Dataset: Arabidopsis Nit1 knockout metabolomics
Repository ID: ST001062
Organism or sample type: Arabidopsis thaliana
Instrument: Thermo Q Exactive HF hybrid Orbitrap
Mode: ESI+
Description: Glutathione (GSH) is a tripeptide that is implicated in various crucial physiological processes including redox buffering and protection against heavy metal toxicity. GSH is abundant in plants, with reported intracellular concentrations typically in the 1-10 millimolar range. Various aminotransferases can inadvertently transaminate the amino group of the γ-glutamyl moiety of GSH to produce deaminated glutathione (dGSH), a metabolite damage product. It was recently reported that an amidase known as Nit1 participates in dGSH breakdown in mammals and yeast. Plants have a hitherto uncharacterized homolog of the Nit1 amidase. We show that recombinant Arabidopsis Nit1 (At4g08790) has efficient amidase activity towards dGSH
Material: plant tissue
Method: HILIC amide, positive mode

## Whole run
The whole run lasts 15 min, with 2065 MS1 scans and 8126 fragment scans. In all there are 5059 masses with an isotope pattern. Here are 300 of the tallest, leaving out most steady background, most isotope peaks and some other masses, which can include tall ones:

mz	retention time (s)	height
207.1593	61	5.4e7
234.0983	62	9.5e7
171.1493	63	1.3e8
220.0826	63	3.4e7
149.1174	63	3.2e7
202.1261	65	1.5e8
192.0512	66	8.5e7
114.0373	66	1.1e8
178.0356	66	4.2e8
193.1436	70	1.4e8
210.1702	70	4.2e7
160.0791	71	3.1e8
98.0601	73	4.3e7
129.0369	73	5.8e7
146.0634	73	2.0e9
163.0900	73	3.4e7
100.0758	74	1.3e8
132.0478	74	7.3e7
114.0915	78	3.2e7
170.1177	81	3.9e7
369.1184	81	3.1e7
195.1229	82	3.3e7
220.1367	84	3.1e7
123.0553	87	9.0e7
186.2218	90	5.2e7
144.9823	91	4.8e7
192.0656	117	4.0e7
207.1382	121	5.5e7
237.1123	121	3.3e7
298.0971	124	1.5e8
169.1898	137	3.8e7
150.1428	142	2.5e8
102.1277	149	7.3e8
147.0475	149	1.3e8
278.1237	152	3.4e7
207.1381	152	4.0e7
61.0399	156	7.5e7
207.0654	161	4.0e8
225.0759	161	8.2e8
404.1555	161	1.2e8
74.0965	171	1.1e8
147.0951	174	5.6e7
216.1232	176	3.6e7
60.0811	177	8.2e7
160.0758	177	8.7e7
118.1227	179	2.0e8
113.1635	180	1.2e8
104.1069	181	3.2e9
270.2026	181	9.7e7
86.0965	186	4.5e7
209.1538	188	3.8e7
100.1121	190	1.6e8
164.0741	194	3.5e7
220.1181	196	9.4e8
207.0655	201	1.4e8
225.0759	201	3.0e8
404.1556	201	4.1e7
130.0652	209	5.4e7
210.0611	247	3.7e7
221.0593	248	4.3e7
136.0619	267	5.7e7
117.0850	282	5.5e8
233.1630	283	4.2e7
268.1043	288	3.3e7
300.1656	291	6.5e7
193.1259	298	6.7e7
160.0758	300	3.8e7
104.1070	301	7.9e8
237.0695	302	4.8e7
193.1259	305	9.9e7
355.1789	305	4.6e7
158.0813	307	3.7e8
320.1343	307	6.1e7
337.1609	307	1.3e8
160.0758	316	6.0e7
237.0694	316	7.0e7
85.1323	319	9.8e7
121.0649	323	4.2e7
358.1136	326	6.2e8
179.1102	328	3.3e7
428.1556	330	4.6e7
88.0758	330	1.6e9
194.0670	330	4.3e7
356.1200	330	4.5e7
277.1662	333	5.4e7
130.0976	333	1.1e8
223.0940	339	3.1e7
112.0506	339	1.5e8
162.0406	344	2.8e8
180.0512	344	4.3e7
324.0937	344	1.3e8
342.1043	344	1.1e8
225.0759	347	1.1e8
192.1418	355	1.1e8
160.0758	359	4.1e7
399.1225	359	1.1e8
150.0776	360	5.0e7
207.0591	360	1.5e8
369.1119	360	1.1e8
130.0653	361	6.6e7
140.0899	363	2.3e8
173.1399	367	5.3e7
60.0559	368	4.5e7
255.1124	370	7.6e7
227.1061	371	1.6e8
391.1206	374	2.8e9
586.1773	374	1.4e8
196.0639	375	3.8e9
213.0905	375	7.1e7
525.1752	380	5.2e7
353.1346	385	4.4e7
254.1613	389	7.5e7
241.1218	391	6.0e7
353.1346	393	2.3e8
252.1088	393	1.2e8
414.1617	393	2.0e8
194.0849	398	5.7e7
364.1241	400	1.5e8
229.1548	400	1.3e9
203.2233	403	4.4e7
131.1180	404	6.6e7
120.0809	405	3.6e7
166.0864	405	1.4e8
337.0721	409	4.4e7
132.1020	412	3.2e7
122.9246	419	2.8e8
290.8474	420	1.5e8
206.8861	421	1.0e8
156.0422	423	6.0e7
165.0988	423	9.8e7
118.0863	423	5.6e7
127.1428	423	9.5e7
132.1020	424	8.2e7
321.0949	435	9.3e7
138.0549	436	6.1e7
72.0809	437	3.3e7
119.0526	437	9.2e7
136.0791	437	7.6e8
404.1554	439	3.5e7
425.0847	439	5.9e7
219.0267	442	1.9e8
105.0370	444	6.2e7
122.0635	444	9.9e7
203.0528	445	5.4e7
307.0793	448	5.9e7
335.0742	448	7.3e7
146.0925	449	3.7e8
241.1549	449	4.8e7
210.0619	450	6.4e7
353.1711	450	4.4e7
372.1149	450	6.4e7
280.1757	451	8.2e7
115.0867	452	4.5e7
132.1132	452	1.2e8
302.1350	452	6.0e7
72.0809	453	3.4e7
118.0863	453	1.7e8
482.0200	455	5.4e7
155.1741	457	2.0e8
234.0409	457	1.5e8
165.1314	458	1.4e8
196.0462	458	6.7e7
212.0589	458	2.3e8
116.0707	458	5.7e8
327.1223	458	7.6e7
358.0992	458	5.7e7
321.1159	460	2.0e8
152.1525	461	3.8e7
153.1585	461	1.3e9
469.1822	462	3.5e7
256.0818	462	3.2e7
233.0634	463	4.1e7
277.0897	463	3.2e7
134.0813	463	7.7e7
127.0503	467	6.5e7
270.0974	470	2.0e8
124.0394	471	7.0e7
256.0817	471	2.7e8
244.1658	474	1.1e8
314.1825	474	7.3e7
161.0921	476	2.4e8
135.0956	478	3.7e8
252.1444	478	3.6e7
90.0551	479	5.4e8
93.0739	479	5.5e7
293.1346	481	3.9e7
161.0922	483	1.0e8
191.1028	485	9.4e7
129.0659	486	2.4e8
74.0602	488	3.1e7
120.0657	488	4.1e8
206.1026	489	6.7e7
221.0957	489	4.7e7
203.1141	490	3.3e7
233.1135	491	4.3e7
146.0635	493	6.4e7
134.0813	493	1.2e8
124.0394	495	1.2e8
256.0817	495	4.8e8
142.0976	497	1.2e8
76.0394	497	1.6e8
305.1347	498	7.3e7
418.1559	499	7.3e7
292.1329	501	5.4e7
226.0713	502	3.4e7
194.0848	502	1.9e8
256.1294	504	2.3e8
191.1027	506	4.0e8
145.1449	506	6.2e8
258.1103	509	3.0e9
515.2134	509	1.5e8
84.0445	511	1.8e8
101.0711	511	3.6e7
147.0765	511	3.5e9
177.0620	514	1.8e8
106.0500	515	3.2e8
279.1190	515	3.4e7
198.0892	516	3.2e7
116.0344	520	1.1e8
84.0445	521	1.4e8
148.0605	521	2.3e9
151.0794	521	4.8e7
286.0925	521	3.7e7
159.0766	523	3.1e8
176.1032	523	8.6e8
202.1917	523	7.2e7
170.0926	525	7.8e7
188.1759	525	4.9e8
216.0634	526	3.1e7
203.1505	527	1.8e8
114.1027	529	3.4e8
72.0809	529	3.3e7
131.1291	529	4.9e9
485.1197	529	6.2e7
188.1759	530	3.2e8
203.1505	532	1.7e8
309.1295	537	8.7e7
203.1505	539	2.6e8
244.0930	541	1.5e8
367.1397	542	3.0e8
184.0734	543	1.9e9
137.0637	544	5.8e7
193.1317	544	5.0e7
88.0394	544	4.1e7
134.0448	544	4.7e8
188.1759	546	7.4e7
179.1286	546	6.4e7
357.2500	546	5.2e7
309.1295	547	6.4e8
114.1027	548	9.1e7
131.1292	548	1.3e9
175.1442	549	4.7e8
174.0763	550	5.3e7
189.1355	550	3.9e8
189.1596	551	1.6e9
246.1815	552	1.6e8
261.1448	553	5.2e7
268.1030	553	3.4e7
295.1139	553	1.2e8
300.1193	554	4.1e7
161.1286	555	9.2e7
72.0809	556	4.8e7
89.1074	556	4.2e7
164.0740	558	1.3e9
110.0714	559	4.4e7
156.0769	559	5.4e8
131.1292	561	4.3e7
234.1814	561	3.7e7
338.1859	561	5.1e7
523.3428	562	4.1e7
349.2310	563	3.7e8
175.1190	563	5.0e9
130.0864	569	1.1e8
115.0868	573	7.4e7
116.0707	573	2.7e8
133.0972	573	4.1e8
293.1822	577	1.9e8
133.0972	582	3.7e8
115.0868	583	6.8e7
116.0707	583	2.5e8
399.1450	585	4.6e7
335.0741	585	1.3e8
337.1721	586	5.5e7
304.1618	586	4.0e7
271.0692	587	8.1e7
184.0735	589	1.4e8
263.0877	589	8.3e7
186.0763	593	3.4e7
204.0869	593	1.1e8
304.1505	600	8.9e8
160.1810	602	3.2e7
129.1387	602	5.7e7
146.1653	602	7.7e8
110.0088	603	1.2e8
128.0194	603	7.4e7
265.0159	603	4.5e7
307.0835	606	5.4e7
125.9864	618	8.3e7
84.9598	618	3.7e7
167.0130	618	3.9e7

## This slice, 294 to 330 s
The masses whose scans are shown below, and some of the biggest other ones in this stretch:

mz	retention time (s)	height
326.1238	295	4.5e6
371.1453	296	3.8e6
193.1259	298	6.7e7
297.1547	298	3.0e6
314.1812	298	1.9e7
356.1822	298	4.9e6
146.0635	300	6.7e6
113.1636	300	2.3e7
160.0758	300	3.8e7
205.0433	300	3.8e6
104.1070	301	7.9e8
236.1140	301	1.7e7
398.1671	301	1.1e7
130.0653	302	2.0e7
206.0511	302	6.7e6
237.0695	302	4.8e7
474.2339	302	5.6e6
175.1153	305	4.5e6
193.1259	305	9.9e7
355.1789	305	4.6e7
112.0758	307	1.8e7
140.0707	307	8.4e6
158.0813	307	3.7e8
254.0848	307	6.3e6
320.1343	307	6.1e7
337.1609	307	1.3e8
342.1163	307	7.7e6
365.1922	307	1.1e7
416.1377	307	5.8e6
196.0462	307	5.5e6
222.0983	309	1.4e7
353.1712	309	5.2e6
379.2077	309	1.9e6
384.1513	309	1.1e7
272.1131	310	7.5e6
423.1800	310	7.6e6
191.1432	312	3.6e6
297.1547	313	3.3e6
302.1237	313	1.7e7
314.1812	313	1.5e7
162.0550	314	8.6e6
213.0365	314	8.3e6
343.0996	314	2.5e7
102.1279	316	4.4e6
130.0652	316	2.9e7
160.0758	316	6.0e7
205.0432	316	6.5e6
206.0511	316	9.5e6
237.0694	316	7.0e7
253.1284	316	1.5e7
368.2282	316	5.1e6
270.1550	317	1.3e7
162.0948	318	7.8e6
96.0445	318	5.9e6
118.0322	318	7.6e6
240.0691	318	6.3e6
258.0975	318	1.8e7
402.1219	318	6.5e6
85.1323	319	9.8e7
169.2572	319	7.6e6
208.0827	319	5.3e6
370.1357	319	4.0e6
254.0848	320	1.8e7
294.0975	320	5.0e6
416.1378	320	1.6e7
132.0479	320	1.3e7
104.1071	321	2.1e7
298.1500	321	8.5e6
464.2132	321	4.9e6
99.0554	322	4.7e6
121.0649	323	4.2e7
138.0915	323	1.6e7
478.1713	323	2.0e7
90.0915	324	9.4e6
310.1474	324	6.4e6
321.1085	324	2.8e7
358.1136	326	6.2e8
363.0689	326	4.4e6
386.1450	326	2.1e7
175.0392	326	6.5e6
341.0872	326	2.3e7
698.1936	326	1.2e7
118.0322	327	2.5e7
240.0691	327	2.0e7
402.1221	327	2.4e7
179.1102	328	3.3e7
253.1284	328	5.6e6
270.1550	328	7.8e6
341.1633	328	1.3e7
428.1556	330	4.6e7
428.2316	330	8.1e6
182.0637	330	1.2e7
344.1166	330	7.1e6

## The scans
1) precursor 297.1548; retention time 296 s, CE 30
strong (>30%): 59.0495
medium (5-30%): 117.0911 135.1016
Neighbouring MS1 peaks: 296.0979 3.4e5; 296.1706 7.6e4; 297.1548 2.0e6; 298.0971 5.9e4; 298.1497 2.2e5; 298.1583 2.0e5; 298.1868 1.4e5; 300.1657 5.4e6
C12H25O8+; most likely C12H24O8 as [M+H]+. No structure assigned. Confidence 0.98. Likely class: Organooxygen compounds.
Peak formulas, by exact mass: 135.1016: C6H15O3+ | 117.0911: C6H13O2+ | 59.0495: C3H7O+

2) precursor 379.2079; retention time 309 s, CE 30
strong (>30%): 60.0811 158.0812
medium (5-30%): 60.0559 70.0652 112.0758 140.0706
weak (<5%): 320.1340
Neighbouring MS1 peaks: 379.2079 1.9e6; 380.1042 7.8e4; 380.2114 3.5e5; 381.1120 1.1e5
Best ion formula, uncertain: C16H31N2O8+. Confidence 0.78. Likely class: Carboxylic acids and derivatives.
Peak formulas, by exact mass: 158.0812: C7H12NO3+ | 140.0706: C7H10NO2+ | 112.0758: C6H10NO+ | 70.0652: C4H8N+ | 60.0811: C3H10N+

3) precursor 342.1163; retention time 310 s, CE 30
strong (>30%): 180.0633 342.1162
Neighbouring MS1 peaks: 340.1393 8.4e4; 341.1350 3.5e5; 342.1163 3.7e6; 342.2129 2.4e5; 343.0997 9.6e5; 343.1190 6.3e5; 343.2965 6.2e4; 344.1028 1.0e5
C13H21NNaO8+; most likely C13H21NO8 as [M+Na]+. No structure assigned. Confidence 0.93. Likely class: Carboxylic acids and derivatives. This ion alone may not settle the call.
Peak formulas, by exact mass: 342.1162: precursor | 180.0633: C7H11NNaO3+

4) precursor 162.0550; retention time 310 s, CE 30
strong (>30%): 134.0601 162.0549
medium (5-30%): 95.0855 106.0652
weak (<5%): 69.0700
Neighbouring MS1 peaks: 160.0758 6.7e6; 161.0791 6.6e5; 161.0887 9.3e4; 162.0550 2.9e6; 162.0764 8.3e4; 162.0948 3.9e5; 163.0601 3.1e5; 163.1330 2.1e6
C9H8NO2+; most likely C9H7NO2 as [M+H]+. No structure assigned. Confidence 0.91.
Peak formulas, by exact mass: 162.0549: precursor | 134.0601: C8H8NO+ | 106.0652: C7H8N+
Chance of each structure for C9H7NO2 [M+H]+: 6-Amino-2H-chromen-2-one, Nc1ccc2oc(=O)ccc2c1: 12% | 2-oxo-1,3-dihydroindole-6-carbaldehyde, O=Cc1ccc2c(c1)NC(=O)C2: 4% | not listed: 84%

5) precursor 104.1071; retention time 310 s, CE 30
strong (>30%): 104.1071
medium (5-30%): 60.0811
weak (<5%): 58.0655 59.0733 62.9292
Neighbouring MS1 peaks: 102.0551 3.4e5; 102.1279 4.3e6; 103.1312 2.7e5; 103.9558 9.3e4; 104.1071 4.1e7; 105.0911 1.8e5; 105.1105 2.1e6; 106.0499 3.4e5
Choline, C[N+](C)(C)CCO; C5H14NO, [M]+. No standard was run. Confidence 0.93. Likely class: Organonitrogen compounds.
Peak formulas, by exact mass: 104.1071: precursor | 60.0811: C3H10N+ protonated trimethylamine | 58.0655: C3H8N+ dimethyliminium
Chance of each structure for C5H14NO [M]+: Choline, C[N+](C)(C)CCO: 93% | not listed: 7%

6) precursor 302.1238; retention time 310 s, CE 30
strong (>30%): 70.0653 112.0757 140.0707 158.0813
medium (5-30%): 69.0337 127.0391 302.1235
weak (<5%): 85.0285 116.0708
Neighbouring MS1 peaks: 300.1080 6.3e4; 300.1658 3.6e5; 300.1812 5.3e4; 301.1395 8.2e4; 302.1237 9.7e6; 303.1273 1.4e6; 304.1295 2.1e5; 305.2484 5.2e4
The ion is C13H20NO7+. Confidence 1.00.
Peak formulas, by exact mass: 302.1235: precursor | 158.0813: C7H12NO3+ | 140.0707: C7H10NO2+ | 127.0391: C6H7O3+ | 112.0757: C6H10NO+ | 70.0653: C4H8N+ | 69.0337: C4H5O+

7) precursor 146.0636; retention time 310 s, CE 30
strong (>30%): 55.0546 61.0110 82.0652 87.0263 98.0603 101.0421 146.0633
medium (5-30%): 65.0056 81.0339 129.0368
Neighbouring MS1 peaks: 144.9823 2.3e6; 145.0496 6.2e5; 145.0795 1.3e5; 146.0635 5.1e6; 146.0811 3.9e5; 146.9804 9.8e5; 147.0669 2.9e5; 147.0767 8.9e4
The ion is C6H12NOS+. Confidence 1.00. Likely class: Sulfoxides.
Peak formulas, by exact mass: 146.0633: precursor | 129.0368: C6H9OS+ | 101.0421: C5H9S+ | 98.0603: C5H8NO+ | 87.0263: C4H7S+ | 82.0652: C5H8N+ | 81.0339: C5H5O+ | 65.0056: CH5OS+ | 61.0110: C2H5S+ | 55.0546: C4H7+

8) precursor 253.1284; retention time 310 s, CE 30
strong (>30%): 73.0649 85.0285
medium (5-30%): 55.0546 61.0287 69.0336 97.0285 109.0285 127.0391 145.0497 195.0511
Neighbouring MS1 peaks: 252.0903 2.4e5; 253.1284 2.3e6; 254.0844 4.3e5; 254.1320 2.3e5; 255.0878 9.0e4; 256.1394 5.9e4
C10H21O7+; most likely C10H20O7 as [M+H]+. No structure assigned. Confidence 0.99.
Peak formulas, by exact mass: 195.0511: C6H11O7+ | 127.0391: C6H7O3+ | 109.0285: C6H5O2+ | 97.0285: C5H5O2+ | 85.0285: C4H5O2+ | 73.0649: C4H9O+ | 69.0336: C4H5O+ | 61.0287: C2H5O2+ | 55.0546: C4H7+

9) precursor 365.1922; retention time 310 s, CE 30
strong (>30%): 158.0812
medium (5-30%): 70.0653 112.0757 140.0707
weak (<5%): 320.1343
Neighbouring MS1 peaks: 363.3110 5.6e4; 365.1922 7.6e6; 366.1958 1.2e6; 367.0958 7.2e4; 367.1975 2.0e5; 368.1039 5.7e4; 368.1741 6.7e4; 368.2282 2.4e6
Best ion formula, uncertain: C15H29N2O8+. Confidence 0.82. Likely class: Carboxylic acids and derivatives.
Peak formulas, by exact mass: 158.0812: C7H12NO3+ | 140.0707: C7H10NO2+ | 112.0757: C6H10NO+ | 70.0653: C4H8N+

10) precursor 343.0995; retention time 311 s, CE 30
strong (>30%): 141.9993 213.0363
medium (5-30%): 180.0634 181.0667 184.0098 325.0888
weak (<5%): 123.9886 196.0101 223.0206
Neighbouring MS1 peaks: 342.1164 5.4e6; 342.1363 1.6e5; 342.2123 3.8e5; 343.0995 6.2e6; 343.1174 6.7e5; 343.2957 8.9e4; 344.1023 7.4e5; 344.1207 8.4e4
C11H23N2O6S2+; most likely C11H22N2O6S2 as [M+H]+. No structure assigned. Confidence 0.99. Likely class: Carboxylic acids and derivatives.
Peak formulas, by exact mass: 325.0888: C11H21N2O5S2+ | 213.0363: C5H13N2O3S2+ | 184.0098: C4H10NO3S2+ | 141.9993: C2H8NO2S2+
Chance of each structure for C11H22N2O6S2 [M+H]+: CC(C)(CO)C(O)C(=O)NCCC(=O)NCCS(=O)(O)=S (in silico): 22% | not listed: 78%

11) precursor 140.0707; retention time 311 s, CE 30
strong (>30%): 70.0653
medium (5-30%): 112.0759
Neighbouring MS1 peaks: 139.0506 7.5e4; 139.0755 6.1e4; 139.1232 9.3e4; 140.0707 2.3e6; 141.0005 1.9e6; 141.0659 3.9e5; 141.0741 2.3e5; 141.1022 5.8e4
The ion is C7H10NO2+. Possibly formed in the source. Confidence 1.00.
Peak formulas, by exact mass: 112.0759: C6H10NO+ | 70.0653: C4H8N+

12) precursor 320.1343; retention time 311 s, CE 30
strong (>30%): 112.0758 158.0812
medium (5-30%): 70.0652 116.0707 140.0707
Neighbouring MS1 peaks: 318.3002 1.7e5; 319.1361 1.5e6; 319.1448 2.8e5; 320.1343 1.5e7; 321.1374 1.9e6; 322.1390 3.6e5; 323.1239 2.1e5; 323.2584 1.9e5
Comes out with scan 3, and the two masses fit one molecule, C13H21NO8, as [M+Na]+ there and [M+H]+ here. So this ion is probably C13H22NO8+.
Peak formulas, by exact mass: 158.0812: C7H12NO3+ | 140.0707: C7H10NO2+ | 116.0707: C5H10NO2+ | 112.0758: C6H10NO+ | 70.0652: C4H8N+

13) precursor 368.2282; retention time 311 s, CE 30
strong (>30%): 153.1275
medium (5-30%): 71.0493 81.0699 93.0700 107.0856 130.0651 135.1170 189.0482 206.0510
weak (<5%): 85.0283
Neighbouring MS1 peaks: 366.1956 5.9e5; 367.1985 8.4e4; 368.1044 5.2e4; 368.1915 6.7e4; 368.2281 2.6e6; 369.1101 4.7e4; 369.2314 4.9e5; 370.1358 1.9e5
C16H34NO8+; most likely C16H30O8 as [M+NH4]+. No structure assigned. Confidence 0.97.
Peak formulas, by exact mass: 153.1275: C10H17O+ | 135.1170: C10H15+ | 107.0856: C8H11+ | 93.0700: C7H9+ | 85.0283: C4H5O2+ | 81.0699: C6H9+ | 71.0493: C4H7O+

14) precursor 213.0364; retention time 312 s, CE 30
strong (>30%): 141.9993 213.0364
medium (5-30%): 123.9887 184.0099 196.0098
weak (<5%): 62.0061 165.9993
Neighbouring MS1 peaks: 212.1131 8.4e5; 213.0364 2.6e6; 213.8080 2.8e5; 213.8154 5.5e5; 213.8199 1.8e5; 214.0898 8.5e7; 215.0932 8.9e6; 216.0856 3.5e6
Appears at about the same time as scan 10, whose fragments include this mass, so it may be a piece formed before the scan. Going by this scan only: The ion is C5H13N2O3S2+. Confidence 0.99. Likely class: Carboxylic acids and derivatives.
Peak formulas, by exact mass: 213.0364: precursor | 196.0098: C5H10NO3S2+ | 184.0099: C4H10NO3S2+ | 165.9993: C4H8NO2S2+ | 141.9993: C2H8NO2S2+ | 123.9887: C2H6NOS2+

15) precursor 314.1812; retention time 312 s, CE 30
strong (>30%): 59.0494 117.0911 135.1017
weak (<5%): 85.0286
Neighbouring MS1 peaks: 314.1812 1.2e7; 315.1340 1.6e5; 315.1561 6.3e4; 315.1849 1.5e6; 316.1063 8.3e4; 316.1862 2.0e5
C12H28NO8+; most likely C12H24O8 as [M+NH4]+. No structure assigned. Confidence 0.99. Likely class: Organooxygen compounds.
Peak formulas, by exact mass: 135.1017: C6H15O3+ | 117.0911: C6H13O2+ | 85.0286: C4H5O2+ | 59.0494: C3H7O+

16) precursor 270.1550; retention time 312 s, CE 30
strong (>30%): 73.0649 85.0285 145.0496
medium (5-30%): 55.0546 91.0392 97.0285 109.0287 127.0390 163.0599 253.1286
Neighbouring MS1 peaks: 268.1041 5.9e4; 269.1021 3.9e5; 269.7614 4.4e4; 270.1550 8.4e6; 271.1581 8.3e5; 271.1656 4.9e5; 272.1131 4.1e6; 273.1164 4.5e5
Appears at about the same time as scan 8, and the two masses fit one molecule, C10H20O7, as [M+H]+ there and [M+NH4]+ here. The ion is then C10H24NO7+.
Peak formulas, by exact mass: 253.1286: C10H21O7+ | 145.0496: C6H9O4+ | 127.0390: C6H7O3+ | 109.0287: C6H5O2+ | 97.0285: C5H5O2+ | 91.0392: C3H7O3+ | 85.0285: C4H5O2+ | 73.0649: C4H9O+ | 55.0546: C4H7+
Chance of each structure for C10H20O7 [M+NH4]+: 2,3-Butanediol glucoside, CC(O)C(C)OC1OC(CO)C(O)C(O)C1O: 8% | 2-(3-hydroxybutoxy)-6-(hydroxymethyl)oxane-3,4,5-triol, CC(O)CCOC1OC(CO)C(O)C(O)C1O: 5% | not listed: 87%

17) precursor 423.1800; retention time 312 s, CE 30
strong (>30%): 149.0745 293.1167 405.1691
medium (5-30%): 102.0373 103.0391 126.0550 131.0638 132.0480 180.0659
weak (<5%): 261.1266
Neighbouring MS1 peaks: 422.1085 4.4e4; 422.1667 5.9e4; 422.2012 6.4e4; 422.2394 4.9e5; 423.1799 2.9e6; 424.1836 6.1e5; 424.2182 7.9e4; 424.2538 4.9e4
C17H31N2O8S+; most likely C17H30N2O8S as [M+H]+. No structure assigned. Confidence 0.99.
Peak formulas, by exact mass: 405.1691: C17H29N2O7S+ | 293.1167: C11H21N2O5S+ | 261.1266: C11H21N2O3S+ | 180.0659: C9H10NO3+ | 149.0745: C5H13N2OS+ | 132.0480: C5H10NOS+ | 131.0638: C5H11N2S+ | 126.0550: C6H8NO2+ | 103.0391: C4H7O3+ | 102.0373: C4H8NS+
Chance of each structure for C17H30N2O8S [M+H]+: CC(C)(CO)C(O)C(=O)NCCC(=O)NCCSC(=O)CC(O)CCC(=O)O: 11% | CC(O)(CC(=O)O)CC(=O)SCCNC(=O)CCNC(=O)C(O)C(C)(C)CO (in silico): 5% | not listed: 84%

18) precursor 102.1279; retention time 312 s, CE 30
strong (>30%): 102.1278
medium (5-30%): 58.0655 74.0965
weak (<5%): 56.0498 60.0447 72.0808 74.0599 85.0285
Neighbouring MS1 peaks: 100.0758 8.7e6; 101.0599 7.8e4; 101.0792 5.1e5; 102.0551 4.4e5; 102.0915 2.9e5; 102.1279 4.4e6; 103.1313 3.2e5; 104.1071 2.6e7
C6H16N+; most likely C6H15N as [M+H]+. No structure assigned. Confidence 0.92.
Peak formulas, by exact mass: 102.1278: precursor | 74.0965: C4H12N+ | 72.0808: C4H10N+ | 58.0655: C3H8N+
Chance of each structure for C6H15N [M+H]+: Triethylamine, CCN(CC)CC: 45% | not listed: 55%

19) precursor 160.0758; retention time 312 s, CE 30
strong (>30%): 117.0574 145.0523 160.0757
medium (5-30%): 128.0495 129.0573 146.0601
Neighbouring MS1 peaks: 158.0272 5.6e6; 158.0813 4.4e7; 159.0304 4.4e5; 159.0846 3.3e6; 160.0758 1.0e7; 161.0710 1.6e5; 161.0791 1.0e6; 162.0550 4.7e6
The ion is C10H10NO+. Possibly formed in the source. Confidence 0.99.
Peak formulas, by exact mass: 160.0757: precursor | 146.0601: C9H8NO+ | 145.0523: C9H7NO+• | 128.0495: C9H6N+ | 117.0574: C8H7N+•

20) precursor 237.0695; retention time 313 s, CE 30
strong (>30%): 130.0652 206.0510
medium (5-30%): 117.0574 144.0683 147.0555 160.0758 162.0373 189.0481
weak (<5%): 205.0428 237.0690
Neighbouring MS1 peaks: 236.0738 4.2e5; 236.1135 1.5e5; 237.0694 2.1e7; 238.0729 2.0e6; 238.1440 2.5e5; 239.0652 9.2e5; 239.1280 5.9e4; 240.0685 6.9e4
The ion is C11H13N2O2S+. Confidence 0.99. Likely class: Indoles and derivatives.
Peak formulas, by exact mass: 237.0690: precursor | 206.0510: C10H10N2OS+• | 189.0481: C10H9N2S+ | 162.0373: C9H8NS+ | 160.0758: C10H10NO+ | 147.0555: C8H7N2O+ | 130.0652: C9H8N+ | 117.0574: C8H7N+•

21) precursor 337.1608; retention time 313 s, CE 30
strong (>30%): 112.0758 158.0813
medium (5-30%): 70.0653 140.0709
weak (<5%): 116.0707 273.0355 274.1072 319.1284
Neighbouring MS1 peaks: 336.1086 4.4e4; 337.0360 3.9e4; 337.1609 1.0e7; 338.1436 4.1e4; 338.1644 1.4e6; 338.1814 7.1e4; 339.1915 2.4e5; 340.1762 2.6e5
Appears at about the same time as scan 3, and together they fit one molecule, C13H21NO8, as [M+Na]+ there and [M+NH4]+ here. So this ion is probably C13H25N2O8+.
Peak formulas, by exact mass: 158.0813: C7H12NO3+ | 140.0709: C7H10NO2+ | 116.0707: C5H10NO2+ | 112.0758: C6H10NO+ | 70.0653: C4H8N+

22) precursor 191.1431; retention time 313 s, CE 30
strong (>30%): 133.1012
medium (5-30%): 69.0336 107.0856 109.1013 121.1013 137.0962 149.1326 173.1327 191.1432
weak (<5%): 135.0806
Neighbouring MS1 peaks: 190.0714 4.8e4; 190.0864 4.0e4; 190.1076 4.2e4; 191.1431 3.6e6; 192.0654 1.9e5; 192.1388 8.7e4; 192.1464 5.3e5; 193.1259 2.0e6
The ion is C13H19O+. Confidence 1.00.
Peak formulas, by exact mass: 191.1432: precursor | 173.1327: C13H17+ | 149.1326: C11H17+ | 137.0962: C9H13O+ | 133.1012: C10H13+ | 121.1013: C9H13+ | 109.1013: C8H13+ | 107.0856: C8H11+ | 69.0336: C4H5O+

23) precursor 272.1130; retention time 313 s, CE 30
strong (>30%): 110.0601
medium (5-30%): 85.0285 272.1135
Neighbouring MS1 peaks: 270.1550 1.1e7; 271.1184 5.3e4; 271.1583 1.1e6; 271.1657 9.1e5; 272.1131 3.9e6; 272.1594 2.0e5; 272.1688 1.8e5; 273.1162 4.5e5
C12H18NO6+; most likely C12H17NO6 as [M+H]+. No structure assigned. Confidence 0.89.
Peak formulas, by exact mass: 272.1135: precursor | 110.0601: C6H8NO+ | 85.0285: C4H5O2+
Chance of each structure for C12H17NO6 [M+H]+: P-aminophenyl-alpha-galactopyranoside, Nc1ccc(OC2OC(CO)C(O)C(O)C2O)cc1: 13% | not listed: 87%

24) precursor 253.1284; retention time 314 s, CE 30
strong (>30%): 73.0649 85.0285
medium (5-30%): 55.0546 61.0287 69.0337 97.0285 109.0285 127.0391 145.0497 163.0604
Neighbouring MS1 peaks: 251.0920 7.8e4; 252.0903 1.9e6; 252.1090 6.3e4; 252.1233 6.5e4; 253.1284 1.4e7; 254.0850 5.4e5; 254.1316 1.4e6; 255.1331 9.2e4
C10H21O7+; most likely C10H20O7 as [M+H]+. No structure assigned. Confidence 0.99.
Peak formulas, by exact mass: 163.0604: C6H11O5+ | 127.0391: C6H7O3+ | 109.0285: C6H5O2+ | 97.0285: C5H5O2+ | 85.0285: C4H5O2+ | 73.0649: C4H9O+ | 69.0337: C4H5O+ | 61.0287: C2H5O2+ | 55.0546: C4H7+

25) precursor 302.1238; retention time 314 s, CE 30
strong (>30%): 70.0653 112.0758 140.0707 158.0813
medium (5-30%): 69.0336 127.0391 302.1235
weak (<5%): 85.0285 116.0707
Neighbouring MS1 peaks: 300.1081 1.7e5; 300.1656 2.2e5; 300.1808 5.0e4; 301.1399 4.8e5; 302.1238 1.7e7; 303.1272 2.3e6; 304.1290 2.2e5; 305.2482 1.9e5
The ion is C13H20NO7+. Confidence 1.00.
Peak formulas, by exact mass: 302.1235: precursor | 158.0813: C7H12NO3+ | 140.0707: C7H10NO2+ | 127.0391: C6H7O3+ | 112.0758: C6H10NO+ | 70.0653: C4H8N+ | 69.0336: C4H5O+

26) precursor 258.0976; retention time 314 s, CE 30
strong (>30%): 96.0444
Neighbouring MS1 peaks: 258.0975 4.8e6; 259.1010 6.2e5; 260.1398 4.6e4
Best ion formula, uncertain: C11H16NO6+. This scan alone may not settle the call. Confidence 0.89.
Peak formulas, by exact mass: 96.0444: C5H6NO+

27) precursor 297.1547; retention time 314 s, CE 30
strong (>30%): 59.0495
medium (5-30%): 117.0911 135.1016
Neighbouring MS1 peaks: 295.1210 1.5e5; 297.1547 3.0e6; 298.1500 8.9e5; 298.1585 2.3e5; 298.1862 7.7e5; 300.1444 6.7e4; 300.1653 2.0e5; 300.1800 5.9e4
Comes out with scan 15, and the two masses fit one molecule, C12H24O8, as [M+NH4]+ there and [M+H]+ here. So this ion is probably C12H25O8+.
Peak formulas, by exact mass: 135.1016: C6H15O3+ | 117.0911: C6H13O2+ | 59.0495: C3H7O+

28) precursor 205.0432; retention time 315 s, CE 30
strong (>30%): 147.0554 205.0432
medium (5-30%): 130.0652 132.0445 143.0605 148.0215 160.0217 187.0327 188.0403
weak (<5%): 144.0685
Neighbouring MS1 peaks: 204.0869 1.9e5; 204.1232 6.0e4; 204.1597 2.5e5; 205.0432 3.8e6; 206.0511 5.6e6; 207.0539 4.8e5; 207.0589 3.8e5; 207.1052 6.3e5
The ion is C10H9N2OS+. Confidence 0.95.
Peak formulas, by exact mass: 205.0432: precursor | 188.0403: C10H8N2S+• | 187.0327: C10H7N2S+ | 160.0217: C9H6NS+ | 148.0215: C8H6NS+ | 147.0554: C8H7N2O+ | 144.0685: C9H8N2+• | 143.0605: C9H7N2+ | 132.0445: C8H6NO+ | 130.0652: C9H8N+

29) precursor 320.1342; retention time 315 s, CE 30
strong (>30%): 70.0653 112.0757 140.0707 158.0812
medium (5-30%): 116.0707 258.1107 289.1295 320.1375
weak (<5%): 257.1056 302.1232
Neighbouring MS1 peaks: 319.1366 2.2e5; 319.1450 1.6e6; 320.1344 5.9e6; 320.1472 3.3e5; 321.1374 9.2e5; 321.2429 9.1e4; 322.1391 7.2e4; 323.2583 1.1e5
Comes out with scan 3, and together they fit one molecule, C13H21NO8, as [M+Na]+ there and [M+H]+ here. So this ion is probably C13H22NO8+.
Peak formulas, by exact mass: 320.1375: precursor | 258.1107: C12H18O6+• | 158.0812: C7H12NO3+ | 140.0707: C7H10NO2+ | 116.0707: C5H10NO2+ | 112.0757: C6H10NO+ | 70.0653: C4H8N+

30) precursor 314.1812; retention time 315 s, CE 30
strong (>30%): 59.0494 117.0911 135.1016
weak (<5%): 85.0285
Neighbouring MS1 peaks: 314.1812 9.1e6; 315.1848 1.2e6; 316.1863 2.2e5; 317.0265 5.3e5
C12H28NO8+; most likely C12H24O8 as [M+NH4]+. No structure assigned. Confidence 0.99.
Peak formulas, by exact mass: 135.1016: C6H15O3+ | 117.0911: C6H13O2+ | 59.0494: C3H7O+

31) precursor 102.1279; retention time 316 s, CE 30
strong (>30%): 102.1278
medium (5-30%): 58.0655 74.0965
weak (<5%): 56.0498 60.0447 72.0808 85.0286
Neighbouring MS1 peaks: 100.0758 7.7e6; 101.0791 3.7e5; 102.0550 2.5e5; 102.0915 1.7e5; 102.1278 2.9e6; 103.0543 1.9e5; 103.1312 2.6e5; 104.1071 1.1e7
C6H16N+; most likely C6H15N as [M+H]+. No structure assigned. Confidence 0.92. Likely class: Organonitrogen compounds.
Peak formulas, by exact mass: 102.1278: precursor | 74.0965: C4H12N+ | 72.0808: C4H10N+ | 58.0655: C3H8N+
Chance of each structure for C6H15N [M+H]+: Triethylamine, CCN(CC)CC: 57% | not listed: 43%

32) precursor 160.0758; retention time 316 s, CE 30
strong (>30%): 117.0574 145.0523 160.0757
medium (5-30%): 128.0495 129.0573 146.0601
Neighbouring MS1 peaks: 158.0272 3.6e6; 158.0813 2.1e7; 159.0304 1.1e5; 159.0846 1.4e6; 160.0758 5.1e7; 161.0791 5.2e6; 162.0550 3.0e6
Elutes with scan 20, which has this ion among its fragments, so it may be a piece formed before the scan. From this scan alone: The ion is C10H10NO+. Possibly formed in the source. Confidence 0.99.
Peak formulas, by exact mass: 160.0757: precursor | 146.0601: C9H8NO+ | 145.0523: C9H7NO+• | 128.0495: C9H6N+ | 117.0574: C8H7N+•

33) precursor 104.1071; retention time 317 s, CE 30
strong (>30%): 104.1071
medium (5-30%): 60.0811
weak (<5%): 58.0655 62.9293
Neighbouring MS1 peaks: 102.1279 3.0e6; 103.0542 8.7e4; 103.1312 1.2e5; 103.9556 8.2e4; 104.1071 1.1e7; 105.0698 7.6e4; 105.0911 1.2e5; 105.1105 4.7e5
[M]+ of C5H14NO; a weak lead is Choline, C[N+](C)(C)CCO or something close to it. Confidence 0.62. Likely class: Organonitrogen compounds.
Peak formulas, by exact mass: 104.1071: precursor | 60.0811: C3H10N+ | 58.0655: C3H8N+
Chance of each structure for C5H14NO [M]+: Choline, C[N+](C)(C)CCO: 47% | not listed: 53%

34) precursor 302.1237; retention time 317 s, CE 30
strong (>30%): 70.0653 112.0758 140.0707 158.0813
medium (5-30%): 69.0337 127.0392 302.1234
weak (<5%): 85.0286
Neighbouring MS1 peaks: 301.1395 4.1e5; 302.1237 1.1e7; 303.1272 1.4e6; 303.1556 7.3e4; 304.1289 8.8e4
The ion is C13H20NO7+. Confidence 1.00.
Peak formulas, by exact mass: 302.1234: precursor | 158.0813: C7H12NO3+ | 140.0707: C7H10NO2+ | 127.0392: C6H7O3+ | 112.0758: C6H10NO+ | 70.0653: C4H8N+ | 69.0337: C4H5O+

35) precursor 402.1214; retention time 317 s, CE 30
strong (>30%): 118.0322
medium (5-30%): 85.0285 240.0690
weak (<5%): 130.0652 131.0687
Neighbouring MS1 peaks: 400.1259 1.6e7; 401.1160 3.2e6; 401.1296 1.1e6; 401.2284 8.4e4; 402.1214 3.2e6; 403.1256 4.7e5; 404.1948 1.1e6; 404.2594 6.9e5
C17H24NO8S+; most likely C17H23NO8S as [M+H]+. No structure assigned. Confidence 0.97.
Peak formulas, by exact mass: 240.0690: C11H14NO3S+ | 130.0652: C9H8N+ | 118.0322: C4H8NOS+ | 85.0285: C4H5O2+
Chance of each structure for C17H23NO8S [M+H]+: O=C(OCCCC(=NO)SC1OC(CO)C(O)C(O)C1O)c1ccccc1 (in silico): 17% | not listed: 83%

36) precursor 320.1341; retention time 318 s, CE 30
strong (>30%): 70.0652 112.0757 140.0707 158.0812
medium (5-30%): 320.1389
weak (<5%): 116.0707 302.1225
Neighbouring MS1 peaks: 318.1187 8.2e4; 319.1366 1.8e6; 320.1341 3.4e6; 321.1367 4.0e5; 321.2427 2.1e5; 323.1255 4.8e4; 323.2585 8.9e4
Appears at about the same time as scan 3, and the two masses fit one molecule, C13H21NO8, as [M+Na]+ there and [M+H]+ here. The ion is then C13H22NO8+.
Peak formulas, by exact mass: 158.0812: C7H12NO3+ | 140.0707: C7H10NO2+ | 116.0707: C5H10NO2+ | 112.0757: C6H10NO+ | 70.0652: C4H8N+

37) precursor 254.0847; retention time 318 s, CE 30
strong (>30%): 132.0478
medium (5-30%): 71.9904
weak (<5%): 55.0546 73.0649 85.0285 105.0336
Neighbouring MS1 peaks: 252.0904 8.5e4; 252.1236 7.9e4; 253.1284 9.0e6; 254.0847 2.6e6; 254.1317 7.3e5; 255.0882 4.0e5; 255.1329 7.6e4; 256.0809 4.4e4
C12H16NO3S+; most likely C12H15NO3S as [M+H]+. No structure assigned. Confidence 0.87. Likely class: Benzene and substituted derivatives.
Peak formulas, by exact mass: 132.0478: C5H10NOS+ | 105.0336: C7H5O+ | 85.0285: C4H5O2+ | 71.9904: C2H2NS+

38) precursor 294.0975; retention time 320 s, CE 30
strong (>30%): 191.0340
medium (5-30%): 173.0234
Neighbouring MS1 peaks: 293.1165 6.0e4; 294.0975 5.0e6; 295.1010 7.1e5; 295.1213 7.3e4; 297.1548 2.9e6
The ion is C14H16NO6+. Confidence 0.99.
Peak formulas, by exact mass: 191.0340: C10H7O4+

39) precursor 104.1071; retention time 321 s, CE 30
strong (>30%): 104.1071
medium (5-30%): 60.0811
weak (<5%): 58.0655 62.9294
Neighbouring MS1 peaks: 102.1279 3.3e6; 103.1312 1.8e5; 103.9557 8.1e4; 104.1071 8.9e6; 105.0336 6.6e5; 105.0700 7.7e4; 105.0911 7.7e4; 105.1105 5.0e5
[M]+ of C5H14NO; a weak lead is Choline, C[N+](C)(C)CCO or something close to it. Confidence 0.62.
Peak formulas, by exact mass: 104.1071: precursor | 60.0811: C3H10N+ | 58.0655: C3H8N+
Chance of each structure for C5H14NO [M]+: Choline, C[N+](C)(C)CCO: 46% | not listed: 54%

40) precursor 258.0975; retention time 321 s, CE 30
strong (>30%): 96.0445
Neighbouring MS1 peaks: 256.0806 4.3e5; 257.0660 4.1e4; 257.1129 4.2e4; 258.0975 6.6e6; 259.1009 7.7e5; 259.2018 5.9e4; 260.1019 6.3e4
Best ion formula, uncertain: C11H16NO6+. This scan alone may not settle the call. Confidence 0.89.
Peak formulas, by exact mass: 96.0445: C5H6NO+

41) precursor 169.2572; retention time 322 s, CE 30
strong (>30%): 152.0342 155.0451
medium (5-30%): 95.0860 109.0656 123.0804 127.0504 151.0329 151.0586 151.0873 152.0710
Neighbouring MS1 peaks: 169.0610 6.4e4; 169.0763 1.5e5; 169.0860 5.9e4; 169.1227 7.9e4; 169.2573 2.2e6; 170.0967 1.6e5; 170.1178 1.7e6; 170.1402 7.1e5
No confident formula. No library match.

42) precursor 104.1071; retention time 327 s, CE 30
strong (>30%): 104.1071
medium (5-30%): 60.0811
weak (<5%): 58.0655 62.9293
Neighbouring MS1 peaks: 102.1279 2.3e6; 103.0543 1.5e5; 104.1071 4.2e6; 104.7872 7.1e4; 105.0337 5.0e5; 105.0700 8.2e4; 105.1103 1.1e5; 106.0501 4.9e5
Choline, C[N+](C)(C)CCO; C5H14NO, [M]+. No standard was run. Confidence 0.93.
Peak formulas, by exact mass: 104.1071: precursor | 60.0811: C3H10N+ protonated trimethylamine | 58.0655: C3H8N+ dimethyliminium
Chance of each structure for C5H14NO [M]+: Choline, C[N+](C)(C)CCO: 93% | not listed: 7%

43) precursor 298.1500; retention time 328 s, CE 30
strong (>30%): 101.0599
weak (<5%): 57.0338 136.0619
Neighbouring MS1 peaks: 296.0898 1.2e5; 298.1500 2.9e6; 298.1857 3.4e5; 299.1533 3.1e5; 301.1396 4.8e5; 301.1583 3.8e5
C11H24NO8+; most likely C11H20O8 as [M+NH4]+. No structure assigned. Confidence 0.99.
Peak formulas, by exact mass: 101.0599: C5H9O2+

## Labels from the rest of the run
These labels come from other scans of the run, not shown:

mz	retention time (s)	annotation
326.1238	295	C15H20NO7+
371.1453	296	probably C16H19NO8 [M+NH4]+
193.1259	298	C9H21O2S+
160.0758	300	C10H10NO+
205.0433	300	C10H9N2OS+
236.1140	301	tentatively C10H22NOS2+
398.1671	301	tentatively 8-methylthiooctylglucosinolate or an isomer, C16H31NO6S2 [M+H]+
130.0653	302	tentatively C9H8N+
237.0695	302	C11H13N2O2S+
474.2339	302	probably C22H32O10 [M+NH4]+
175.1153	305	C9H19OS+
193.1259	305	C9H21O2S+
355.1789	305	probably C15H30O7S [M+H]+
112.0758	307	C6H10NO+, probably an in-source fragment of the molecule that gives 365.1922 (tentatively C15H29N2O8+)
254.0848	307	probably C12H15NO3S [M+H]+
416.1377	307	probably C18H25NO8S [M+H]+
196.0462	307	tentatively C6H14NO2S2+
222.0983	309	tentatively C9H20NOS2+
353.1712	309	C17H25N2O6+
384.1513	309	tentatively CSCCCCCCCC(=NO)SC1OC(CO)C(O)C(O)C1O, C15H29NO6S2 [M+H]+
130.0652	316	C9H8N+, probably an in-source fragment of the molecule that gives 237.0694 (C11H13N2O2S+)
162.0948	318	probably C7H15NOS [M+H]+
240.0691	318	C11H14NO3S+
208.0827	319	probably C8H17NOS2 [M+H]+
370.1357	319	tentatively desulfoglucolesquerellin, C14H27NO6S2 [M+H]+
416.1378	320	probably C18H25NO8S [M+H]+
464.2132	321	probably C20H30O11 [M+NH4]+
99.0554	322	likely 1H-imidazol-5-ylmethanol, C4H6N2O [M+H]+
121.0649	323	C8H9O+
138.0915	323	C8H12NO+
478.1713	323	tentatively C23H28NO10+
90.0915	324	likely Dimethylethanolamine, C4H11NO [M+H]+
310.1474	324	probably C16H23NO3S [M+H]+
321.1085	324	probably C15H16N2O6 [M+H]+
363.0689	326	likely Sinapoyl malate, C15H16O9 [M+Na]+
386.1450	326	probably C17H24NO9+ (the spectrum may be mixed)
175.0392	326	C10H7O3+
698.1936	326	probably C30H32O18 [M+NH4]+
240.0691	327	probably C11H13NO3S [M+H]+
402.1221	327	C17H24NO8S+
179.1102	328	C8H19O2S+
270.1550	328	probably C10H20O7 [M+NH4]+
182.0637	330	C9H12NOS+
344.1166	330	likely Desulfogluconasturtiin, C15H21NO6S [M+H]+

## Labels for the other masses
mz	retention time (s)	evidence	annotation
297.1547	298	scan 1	probably C12H24O8 [M+H]+
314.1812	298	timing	probably [M+NH4]+ of the molecule that gives 297.1547 (C12H24O8)
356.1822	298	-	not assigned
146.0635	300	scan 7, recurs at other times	C6H12NOS+ (perhaps background, or a peak's tail)
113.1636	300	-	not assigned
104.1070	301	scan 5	Choline, C5H14NO [M]+
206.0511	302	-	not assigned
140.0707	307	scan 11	C7H10NO2+
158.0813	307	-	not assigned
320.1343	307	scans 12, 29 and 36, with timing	probably [M+H]+ of the molecule that gives 342.1163 (C13H21NO8)
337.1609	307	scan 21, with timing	probably [M+NH4]+ of the molecule that gives 342.1163 (C13H21NO8)
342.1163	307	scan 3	probably C13H21NO8 [M+Na]+
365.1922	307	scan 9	tentatively C15H29N2O8+
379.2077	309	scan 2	tentatively C16H31N2O8+
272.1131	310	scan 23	probably C12H17NO6 [M+H]+
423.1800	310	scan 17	probably C17H30N2O8S [M+H]+
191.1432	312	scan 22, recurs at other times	C13H19O+ (perhaps background, or a peak's tail)
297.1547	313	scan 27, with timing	probably [M+H]+ of the molecule that gives 314.1812 (C12H24O8)
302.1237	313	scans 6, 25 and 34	C13H20NO7+
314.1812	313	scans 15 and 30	probably C12H24O8 [M+NH4]+
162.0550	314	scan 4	probably C9H7NO2 [M+H]+
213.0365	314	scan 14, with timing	C5H13N2O3S2+, probably an in-source fragment of the molecule that gives 343.0996 (C11H22N2O6S2)
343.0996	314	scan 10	probably C11H22N2O6S2 [M+H]+
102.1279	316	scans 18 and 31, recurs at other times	probably C6H15N [M+H]+ (perhaps background, or a peak's tail)
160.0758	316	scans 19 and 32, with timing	C10H10NO+, probably an in-source fragment of the molecule that gives 237.0694 (C11H13N2O2S+)
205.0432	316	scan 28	C10H9N2OS+
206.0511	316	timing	probably an in-source fragment of the molecule that gives 237.0694 (C11H13N2O2S+)
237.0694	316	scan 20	C11H13N2O2S+
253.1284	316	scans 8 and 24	probably C10H20O7 [M+H]+
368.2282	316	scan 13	probably C16H30O8 [M+NH4]+
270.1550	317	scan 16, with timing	probably [M+NH4]+ of the molecule that gives 253.1284 (C10H20O7)
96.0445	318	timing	probably an in-source fragment of the molecule that gives 258.0975 (tentatively C11H16NO6+)
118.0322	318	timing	probably an in-source fragment of the molecule that gives 402.1219 (C17H23NO8S)
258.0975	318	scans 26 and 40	tentatively C11H16NO6+
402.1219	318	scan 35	probably C17H23NO8S [M+H]+
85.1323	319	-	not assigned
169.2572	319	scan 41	not assigned
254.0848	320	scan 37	probably C12H15NO3S [M+H]+
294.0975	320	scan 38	C14H16NO6+
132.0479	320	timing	probably an in-source fragment of the molecule that gives 254.0848 (C12H15NO3S)
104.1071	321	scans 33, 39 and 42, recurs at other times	Choline, C5H14NO [M]+ (perhaps background, or a peak's tail)
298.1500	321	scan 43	probably C11H20O8 [M+NH4]+
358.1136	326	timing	probably [M+NH4]+ of the molecule that gives 363.0689 (likely Sinapoyl malate)
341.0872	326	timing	probably [M+H]+ of the molecule that gives 363.0689 (likely Sinapoyl malate)
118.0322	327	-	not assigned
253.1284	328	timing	probably [M+H]+ of the molecule that gives 270.1550 (C10H20O7)
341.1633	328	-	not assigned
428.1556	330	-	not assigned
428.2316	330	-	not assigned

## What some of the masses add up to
- At 298 s, 2 masses probably come from one molecule, C12H24O8: 297.1547 [M+H]+ and 314.1812 [M+NH4]+.
- At 307 s, 3 masses probably come from one molecule, C13H21NO8: 342.1163 [M+Na]+, 320.1343 [M+H]+ and 337.1609 [M+NH4]+.
- At 313 s, 2 masses probably come from one molecule, C12H24O8: 314.1812 [M+NH4]+ and 297.1547 [M+H]+.
- At 314 s, 2 masses probably come from one molecule, C11H22N2O6S2: 343.0996 [M+H]+ and 213.0365 fragment.
- At 316 s, 2 masses probably come from one molecule, C10H20O7: 253.1284 [M+H]+ and 270.1550 [M+NH4]+.
- At 318 s, 2 masses probably come from one molecule, C17H23NO8S: 402.1219 [M+H]+ and 118.0322 fragment.
- At 320 s, 2 masses probably come from one molecule, C12H15NO3S: 254.0848 [M+H]+ and 132.0479 fragment.
- At 326 s, 3 masses probably come from one molecule, likely Sinapoyl malate (C15H16O9): 363.0689 [M+Na]+, 341.0872 [M+H]+ and 358.1136 [M+NH4]+.
- At 328 s, 2 masses probably come from one molecule, C10H20O7: 270.1550 [M+NH4]+ and 253.1284 [M+H]+.